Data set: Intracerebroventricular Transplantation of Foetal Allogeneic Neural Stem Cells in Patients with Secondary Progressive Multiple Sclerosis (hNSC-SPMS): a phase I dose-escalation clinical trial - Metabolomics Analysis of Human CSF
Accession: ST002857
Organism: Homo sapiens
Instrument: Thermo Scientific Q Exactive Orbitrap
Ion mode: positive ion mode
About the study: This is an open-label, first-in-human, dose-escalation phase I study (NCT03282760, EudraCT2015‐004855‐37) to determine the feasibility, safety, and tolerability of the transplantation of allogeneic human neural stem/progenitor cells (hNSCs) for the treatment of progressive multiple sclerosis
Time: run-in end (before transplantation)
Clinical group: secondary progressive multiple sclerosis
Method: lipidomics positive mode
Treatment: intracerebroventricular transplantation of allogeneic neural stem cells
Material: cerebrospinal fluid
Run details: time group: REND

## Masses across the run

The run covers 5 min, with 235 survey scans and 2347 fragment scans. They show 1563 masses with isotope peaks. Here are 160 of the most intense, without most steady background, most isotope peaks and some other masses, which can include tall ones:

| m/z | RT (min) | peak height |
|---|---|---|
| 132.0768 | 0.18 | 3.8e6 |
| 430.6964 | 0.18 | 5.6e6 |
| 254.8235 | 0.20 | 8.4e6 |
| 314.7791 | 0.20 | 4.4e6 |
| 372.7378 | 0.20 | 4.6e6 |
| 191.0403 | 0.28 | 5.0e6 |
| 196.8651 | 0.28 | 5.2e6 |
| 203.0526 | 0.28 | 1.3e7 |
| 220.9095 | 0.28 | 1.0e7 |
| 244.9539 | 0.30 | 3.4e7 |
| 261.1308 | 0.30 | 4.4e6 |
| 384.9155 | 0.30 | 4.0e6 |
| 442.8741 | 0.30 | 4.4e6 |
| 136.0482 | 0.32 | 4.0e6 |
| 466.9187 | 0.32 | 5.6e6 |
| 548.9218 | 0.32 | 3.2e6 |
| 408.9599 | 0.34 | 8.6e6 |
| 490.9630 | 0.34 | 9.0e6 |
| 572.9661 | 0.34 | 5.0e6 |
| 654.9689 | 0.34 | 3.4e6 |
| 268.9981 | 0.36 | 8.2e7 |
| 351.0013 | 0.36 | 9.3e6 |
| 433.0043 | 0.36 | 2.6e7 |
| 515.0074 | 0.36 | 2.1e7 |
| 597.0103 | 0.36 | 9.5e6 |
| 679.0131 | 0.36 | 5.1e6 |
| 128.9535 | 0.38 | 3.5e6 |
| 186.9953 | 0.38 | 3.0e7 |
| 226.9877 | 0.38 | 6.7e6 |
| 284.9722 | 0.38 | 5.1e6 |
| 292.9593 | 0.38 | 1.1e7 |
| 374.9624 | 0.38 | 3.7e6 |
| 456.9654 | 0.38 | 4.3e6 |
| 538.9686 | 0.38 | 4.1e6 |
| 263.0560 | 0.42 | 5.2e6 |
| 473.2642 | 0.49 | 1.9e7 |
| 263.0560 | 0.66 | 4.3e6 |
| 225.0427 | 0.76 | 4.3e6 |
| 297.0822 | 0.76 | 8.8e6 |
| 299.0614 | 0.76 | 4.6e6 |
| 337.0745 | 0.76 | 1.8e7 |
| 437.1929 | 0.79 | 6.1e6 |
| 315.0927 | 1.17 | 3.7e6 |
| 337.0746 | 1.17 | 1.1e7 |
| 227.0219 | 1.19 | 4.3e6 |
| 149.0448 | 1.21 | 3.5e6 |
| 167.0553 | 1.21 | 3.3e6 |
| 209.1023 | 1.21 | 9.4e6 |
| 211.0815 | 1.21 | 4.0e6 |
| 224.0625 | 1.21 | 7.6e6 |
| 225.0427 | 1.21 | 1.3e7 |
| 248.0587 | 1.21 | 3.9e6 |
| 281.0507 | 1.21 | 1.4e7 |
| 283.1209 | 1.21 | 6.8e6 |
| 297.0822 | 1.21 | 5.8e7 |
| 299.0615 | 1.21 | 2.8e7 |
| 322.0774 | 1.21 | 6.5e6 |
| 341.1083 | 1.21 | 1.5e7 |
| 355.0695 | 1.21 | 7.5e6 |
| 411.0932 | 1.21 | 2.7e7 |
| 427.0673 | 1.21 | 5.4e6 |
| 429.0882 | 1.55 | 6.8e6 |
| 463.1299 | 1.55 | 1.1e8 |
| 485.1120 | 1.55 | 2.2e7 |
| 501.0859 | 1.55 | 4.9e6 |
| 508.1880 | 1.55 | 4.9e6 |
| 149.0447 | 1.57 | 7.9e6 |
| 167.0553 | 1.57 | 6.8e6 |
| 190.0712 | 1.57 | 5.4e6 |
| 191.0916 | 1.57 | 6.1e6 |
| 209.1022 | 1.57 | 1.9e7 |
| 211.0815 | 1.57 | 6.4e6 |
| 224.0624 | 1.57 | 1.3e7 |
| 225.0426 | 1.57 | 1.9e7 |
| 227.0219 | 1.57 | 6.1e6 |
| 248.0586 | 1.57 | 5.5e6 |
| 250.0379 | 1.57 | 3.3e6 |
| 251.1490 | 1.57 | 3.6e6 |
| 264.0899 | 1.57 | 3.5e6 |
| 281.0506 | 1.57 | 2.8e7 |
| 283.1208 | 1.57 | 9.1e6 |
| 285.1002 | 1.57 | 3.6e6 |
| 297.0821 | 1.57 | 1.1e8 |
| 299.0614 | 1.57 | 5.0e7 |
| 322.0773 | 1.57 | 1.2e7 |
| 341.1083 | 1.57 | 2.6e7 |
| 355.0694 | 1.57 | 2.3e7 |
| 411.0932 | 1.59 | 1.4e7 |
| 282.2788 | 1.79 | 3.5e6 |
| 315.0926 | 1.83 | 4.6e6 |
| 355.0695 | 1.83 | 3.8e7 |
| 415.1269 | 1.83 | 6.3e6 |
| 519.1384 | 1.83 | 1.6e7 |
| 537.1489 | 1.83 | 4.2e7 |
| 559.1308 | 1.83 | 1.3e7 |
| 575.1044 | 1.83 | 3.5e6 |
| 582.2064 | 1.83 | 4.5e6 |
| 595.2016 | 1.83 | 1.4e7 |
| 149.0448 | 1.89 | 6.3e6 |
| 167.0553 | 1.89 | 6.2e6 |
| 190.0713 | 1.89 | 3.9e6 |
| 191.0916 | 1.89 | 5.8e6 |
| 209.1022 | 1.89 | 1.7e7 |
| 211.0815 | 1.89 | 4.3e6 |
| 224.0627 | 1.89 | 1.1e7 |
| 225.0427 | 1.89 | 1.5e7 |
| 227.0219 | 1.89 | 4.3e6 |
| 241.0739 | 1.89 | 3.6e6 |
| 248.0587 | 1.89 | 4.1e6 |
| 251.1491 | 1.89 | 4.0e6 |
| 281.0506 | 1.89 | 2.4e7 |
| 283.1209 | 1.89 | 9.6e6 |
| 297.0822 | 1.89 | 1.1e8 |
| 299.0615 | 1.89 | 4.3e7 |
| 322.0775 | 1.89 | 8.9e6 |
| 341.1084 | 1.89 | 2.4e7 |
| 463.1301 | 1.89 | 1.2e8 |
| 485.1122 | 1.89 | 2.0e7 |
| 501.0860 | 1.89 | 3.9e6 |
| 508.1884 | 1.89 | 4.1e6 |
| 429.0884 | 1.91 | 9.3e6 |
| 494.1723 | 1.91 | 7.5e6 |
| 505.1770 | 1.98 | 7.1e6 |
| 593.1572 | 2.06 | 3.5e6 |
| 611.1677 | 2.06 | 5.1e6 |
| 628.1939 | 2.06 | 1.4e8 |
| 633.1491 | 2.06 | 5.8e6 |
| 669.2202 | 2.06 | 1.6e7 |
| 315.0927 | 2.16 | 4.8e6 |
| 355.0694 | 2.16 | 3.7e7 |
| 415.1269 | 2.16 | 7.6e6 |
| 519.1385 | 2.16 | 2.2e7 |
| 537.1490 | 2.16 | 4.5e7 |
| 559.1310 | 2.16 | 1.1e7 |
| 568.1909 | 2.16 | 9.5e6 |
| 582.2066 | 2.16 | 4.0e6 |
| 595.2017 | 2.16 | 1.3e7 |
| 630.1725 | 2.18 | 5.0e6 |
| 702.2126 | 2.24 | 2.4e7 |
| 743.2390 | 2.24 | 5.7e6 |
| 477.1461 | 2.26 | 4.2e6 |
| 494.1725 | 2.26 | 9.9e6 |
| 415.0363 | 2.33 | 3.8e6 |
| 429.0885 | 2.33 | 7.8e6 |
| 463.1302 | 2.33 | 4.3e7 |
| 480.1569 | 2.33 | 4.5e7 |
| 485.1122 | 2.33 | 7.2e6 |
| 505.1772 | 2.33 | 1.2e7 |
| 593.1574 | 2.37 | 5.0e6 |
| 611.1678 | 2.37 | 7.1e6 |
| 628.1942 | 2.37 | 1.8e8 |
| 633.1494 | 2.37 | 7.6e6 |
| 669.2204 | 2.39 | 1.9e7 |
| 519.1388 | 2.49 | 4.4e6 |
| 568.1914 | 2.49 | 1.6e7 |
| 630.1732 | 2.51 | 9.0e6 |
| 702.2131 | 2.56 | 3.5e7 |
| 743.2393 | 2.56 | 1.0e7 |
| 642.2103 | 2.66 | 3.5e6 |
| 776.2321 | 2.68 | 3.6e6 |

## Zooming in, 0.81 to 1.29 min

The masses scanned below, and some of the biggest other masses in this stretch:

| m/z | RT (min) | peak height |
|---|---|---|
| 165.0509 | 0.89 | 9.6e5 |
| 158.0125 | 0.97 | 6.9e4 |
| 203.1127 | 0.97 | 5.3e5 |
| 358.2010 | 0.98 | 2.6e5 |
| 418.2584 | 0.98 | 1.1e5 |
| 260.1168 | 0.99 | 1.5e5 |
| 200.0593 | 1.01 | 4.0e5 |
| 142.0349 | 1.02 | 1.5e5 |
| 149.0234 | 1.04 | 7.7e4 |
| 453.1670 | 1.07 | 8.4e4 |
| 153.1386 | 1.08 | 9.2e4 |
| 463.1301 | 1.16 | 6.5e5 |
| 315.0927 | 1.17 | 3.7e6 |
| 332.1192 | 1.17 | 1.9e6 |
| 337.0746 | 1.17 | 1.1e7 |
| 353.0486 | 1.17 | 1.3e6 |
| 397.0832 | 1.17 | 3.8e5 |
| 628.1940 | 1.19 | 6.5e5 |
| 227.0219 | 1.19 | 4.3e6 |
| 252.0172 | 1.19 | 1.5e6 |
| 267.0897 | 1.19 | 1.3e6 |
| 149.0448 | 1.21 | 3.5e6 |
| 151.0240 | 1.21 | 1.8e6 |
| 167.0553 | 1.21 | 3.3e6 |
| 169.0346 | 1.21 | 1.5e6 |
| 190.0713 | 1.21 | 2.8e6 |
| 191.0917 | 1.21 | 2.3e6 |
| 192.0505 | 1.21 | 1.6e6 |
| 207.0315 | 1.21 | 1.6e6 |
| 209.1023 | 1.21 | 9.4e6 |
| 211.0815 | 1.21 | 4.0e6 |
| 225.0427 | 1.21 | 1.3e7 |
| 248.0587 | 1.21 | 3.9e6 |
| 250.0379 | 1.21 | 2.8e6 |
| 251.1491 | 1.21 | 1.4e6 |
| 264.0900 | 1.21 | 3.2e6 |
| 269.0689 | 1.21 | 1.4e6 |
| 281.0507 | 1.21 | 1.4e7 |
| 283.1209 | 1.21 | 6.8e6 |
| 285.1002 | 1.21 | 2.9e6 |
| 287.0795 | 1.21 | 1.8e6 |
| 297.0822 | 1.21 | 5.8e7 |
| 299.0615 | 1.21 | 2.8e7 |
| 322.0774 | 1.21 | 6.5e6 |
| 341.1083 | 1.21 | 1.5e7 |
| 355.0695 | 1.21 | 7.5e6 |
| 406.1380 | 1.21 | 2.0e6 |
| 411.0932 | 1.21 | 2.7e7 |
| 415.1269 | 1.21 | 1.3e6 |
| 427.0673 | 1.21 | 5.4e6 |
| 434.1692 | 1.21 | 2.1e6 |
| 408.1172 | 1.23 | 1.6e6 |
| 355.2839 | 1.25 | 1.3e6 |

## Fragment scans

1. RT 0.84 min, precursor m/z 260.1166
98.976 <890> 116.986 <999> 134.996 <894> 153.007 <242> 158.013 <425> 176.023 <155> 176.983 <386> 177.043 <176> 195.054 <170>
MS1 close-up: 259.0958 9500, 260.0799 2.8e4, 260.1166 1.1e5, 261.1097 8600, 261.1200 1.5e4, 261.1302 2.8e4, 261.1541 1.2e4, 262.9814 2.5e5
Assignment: Probably not a sample metabolite as such: calcium adduct ion, CaC10H22NO4+. Estimated probability 0.93.

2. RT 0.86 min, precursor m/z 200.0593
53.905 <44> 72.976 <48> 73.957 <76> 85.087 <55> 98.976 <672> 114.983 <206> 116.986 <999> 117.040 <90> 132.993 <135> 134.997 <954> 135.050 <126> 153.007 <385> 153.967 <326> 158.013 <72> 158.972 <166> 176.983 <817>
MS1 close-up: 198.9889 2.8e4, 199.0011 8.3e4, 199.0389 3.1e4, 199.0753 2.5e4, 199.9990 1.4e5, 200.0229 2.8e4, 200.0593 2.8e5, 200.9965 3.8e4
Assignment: Probably not a sample metabolite as such: calcium adduct ion, CaC8H13N2Na+. Estimated probability 0.68.

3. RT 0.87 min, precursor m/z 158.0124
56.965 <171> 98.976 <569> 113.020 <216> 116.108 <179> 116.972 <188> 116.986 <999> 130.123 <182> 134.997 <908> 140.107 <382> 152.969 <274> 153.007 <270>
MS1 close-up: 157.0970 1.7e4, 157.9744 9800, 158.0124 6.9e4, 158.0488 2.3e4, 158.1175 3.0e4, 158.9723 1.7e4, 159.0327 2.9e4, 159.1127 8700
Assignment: Likely inorganic or metal-containing ion. Estimated probability 0.80. The spectrum may be mixed.

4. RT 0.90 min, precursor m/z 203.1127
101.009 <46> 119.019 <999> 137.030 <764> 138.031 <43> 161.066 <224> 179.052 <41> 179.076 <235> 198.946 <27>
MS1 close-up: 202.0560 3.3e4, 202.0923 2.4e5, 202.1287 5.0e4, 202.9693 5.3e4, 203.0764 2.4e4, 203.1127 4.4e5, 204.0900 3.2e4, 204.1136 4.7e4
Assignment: Probably not a sample metabolite as such: magnesium adduct ion, MgC8H19O4+. Estimated probability 0.80.

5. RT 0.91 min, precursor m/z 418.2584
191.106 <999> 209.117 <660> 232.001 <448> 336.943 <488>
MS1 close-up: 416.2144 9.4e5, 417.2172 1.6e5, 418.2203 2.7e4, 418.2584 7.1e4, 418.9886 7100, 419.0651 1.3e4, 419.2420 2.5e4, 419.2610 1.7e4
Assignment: Best ion formula, uncertain: C24H36NO5+. This scan alone may not settle the call. Estimated probability 0.86.
Peak assignments:
m/z 191.106 C12H15O2+
m/z 209.117 C12H17O3+

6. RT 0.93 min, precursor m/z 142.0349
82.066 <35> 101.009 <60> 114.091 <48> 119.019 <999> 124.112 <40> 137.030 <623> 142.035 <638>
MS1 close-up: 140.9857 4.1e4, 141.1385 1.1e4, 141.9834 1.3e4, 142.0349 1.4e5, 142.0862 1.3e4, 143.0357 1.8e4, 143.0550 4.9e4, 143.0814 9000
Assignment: Probably not a sample metabolite as such: magnesium adduct ion, MgC4H8NO3+. This scan alone may not settle the call. Estimated probability 0.93.

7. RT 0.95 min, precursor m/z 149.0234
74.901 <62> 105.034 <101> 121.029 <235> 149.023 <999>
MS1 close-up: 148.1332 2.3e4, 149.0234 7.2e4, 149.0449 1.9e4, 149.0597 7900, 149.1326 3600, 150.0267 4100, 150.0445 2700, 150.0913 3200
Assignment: Ion formula C8H5O3+; adduct and structure open. Estimated probability 0.91.
Peak assignments:
m/z 105.034 C7H5O+ (CO2 lost)
m/z 121.029 C7H5O2+ (CO lost)
m/z 149.023 C8H5O3+ (precursor)

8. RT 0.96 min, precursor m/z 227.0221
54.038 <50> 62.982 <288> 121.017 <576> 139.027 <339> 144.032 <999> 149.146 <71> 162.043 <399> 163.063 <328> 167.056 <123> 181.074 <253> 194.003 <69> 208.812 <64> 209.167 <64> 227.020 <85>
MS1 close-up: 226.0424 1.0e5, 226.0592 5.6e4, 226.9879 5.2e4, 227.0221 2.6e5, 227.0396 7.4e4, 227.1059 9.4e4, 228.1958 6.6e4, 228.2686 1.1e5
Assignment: Ranked ion formulas (unconfirmed): C9H8ClN2O3+, score 0.29. The spectrum may be mixed.

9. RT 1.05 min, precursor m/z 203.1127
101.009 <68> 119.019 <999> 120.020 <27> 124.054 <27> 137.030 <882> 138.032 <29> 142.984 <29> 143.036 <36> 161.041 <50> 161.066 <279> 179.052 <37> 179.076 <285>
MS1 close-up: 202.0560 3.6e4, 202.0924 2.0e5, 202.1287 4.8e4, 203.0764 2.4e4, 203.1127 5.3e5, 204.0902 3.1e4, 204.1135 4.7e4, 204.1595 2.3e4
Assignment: Probably not a sample metabolite as such: magnesium adduct ion, MgC8H19O4+. Estimated probability 0.80.

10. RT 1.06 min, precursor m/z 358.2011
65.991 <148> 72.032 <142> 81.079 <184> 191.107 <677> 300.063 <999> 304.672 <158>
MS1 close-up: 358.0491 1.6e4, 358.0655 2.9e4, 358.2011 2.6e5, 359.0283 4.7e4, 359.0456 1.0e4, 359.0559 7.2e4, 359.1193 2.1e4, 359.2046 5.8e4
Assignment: Best ion formula, uncertain: C21H28NO4+. Much of the strong signal is not assigned to this ion.

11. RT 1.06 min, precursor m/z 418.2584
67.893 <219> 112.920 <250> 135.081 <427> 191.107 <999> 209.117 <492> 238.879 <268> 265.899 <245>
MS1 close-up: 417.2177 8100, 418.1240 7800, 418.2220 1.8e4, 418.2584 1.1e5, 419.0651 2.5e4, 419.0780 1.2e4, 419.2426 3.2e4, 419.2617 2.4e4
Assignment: Best ion formula, uncertain: C24H36NO5+. Estimated probability 0.81.
Peak assignments:
m/z 135.081 C9H11O+
m/z 191.107 C12H15O2+
m/z 209.117 C12H17O3+
Structure candidates for C24H32O5 [M+NH4]+, most likely first:
CC(C)OCC(O)COc1ccc(C(C)(C)c2ccc(OCC3CO3)cc2)cc1 (in silico) (14%)
none of these (86%)

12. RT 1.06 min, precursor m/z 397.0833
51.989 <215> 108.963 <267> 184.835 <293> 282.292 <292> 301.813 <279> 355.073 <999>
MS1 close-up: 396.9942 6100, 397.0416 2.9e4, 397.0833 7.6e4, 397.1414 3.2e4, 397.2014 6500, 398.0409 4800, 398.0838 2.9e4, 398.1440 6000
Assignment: Likely siloxane background ion. This scan alone may not settle the call. Estimated probability 0.93.

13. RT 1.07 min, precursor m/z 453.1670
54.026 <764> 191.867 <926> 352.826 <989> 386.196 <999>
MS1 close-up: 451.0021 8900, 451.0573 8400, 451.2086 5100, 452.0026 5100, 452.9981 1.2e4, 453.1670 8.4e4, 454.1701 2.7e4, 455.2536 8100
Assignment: Best ion formula, uncertain: C24H30KO6+. This ion alone may not settle the call. Much of the strong signal is not assigned to this ion.

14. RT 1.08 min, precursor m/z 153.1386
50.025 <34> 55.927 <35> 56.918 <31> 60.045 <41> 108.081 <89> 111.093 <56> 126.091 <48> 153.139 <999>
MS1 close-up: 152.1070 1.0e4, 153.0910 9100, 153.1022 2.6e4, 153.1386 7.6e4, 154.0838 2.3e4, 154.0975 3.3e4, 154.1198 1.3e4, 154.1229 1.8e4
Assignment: Best ion formula, uncertain: C9H17N2+.

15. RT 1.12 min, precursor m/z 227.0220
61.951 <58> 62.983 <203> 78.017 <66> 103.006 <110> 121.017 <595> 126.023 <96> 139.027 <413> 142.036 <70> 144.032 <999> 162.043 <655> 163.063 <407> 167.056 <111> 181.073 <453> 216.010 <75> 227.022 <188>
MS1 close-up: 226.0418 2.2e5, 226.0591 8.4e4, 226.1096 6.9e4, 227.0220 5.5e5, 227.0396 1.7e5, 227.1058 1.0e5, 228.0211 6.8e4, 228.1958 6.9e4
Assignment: Likely siloxane background ion. This scan alone may not settle the call. Estimated probability 0.93.

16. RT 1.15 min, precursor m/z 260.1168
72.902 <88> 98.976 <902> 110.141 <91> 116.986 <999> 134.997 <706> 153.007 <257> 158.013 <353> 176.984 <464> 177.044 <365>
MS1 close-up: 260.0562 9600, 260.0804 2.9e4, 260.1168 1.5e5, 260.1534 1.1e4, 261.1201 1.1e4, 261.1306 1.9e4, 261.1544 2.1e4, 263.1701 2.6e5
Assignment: Probably not a sample metabolite as such: calcium adduct ion, CaC10H22NO4+. Estimated probability 0.93.

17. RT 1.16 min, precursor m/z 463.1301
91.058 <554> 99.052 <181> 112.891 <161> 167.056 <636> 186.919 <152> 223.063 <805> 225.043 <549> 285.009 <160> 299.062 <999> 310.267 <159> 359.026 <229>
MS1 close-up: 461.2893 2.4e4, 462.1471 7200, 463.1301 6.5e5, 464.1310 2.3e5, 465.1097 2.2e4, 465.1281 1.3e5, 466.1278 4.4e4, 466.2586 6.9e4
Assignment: Likely siloxane background ion. Estimated probability 0.90.

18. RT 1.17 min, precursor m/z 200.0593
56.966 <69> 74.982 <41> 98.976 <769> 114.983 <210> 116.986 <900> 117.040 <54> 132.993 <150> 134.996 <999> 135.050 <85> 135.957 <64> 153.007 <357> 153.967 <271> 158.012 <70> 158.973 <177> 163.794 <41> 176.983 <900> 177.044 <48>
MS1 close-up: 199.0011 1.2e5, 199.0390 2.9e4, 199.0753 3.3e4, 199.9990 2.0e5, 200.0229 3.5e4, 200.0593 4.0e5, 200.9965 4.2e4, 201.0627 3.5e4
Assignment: Probably not a sample metabolite as such: calcium adduct ion, CaC8H13N2Na+. Estimated probability 0.68.

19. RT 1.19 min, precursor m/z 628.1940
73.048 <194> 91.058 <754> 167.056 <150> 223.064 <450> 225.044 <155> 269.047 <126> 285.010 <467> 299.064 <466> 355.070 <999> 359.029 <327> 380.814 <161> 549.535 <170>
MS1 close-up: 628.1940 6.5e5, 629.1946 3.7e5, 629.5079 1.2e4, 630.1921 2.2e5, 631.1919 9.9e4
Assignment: Likely siloxane background ion. Estimated probability 0.95.

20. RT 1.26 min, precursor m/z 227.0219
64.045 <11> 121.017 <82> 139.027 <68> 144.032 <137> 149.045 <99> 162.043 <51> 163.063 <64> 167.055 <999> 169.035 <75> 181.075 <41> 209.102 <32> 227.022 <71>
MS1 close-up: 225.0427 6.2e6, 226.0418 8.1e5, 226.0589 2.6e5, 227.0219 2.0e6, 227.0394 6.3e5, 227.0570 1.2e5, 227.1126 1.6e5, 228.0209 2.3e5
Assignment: Likely siloxane background ion. Estimated probability 0.95.

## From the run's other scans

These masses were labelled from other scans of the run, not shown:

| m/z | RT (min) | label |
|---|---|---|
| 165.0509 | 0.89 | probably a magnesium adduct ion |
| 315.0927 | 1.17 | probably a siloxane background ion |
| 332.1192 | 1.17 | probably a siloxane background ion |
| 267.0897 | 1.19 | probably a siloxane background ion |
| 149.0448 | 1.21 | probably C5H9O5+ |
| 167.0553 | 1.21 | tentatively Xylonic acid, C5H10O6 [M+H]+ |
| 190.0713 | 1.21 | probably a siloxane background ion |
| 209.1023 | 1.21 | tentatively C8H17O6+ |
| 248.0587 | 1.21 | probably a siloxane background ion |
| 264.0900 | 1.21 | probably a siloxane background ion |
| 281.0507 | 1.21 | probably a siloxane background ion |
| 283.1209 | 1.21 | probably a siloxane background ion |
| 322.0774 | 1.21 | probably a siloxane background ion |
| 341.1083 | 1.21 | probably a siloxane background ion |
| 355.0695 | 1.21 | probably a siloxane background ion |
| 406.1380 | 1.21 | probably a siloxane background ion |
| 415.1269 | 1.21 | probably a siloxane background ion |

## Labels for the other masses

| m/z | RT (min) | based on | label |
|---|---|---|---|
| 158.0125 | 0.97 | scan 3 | probably an inorganic or metal-containing ion |
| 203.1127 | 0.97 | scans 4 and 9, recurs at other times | probably a magnesium adduct ion (perhaps background, or a peak's tail) |
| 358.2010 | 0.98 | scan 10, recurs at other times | tentatively C21H28NO4+ (the spectrum may be mixed) (perhaps background, or a peak's tail) |
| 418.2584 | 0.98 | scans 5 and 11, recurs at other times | tentatively C24H36NO5+ (perhaps background, or a peak's tail) |
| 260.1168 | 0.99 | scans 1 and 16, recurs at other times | probably a calcium adduct ion (perhaps background, or a peak's tail) |
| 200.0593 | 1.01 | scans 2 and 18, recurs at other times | probably a calcium adduct ion (perhaps background, or a peak's tail) |
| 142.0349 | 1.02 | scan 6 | probably a magnesium adduct ion |
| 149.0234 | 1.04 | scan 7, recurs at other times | C8H5O3+ (perhaps background, or a peak's tail) |
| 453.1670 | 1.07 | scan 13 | tentatively C24H30KO6+ (the spectrum may be mixed) |
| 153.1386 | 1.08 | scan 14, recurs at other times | tentatively C9H17N2+ (perhaps background, or a peak's tail) |
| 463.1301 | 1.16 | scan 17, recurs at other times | probably a siloxane background ion (perhaps background, or a peak's tail) |
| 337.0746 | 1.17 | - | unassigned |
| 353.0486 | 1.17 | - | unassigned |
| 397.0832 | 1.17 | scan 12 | probably a siloxane background ion |
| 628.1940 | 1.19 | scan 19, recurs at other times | probably a siloxane background ion (perhaps background, or a peak's tail) |
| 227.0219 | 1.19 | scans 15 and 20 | probably a siloxane background ion |
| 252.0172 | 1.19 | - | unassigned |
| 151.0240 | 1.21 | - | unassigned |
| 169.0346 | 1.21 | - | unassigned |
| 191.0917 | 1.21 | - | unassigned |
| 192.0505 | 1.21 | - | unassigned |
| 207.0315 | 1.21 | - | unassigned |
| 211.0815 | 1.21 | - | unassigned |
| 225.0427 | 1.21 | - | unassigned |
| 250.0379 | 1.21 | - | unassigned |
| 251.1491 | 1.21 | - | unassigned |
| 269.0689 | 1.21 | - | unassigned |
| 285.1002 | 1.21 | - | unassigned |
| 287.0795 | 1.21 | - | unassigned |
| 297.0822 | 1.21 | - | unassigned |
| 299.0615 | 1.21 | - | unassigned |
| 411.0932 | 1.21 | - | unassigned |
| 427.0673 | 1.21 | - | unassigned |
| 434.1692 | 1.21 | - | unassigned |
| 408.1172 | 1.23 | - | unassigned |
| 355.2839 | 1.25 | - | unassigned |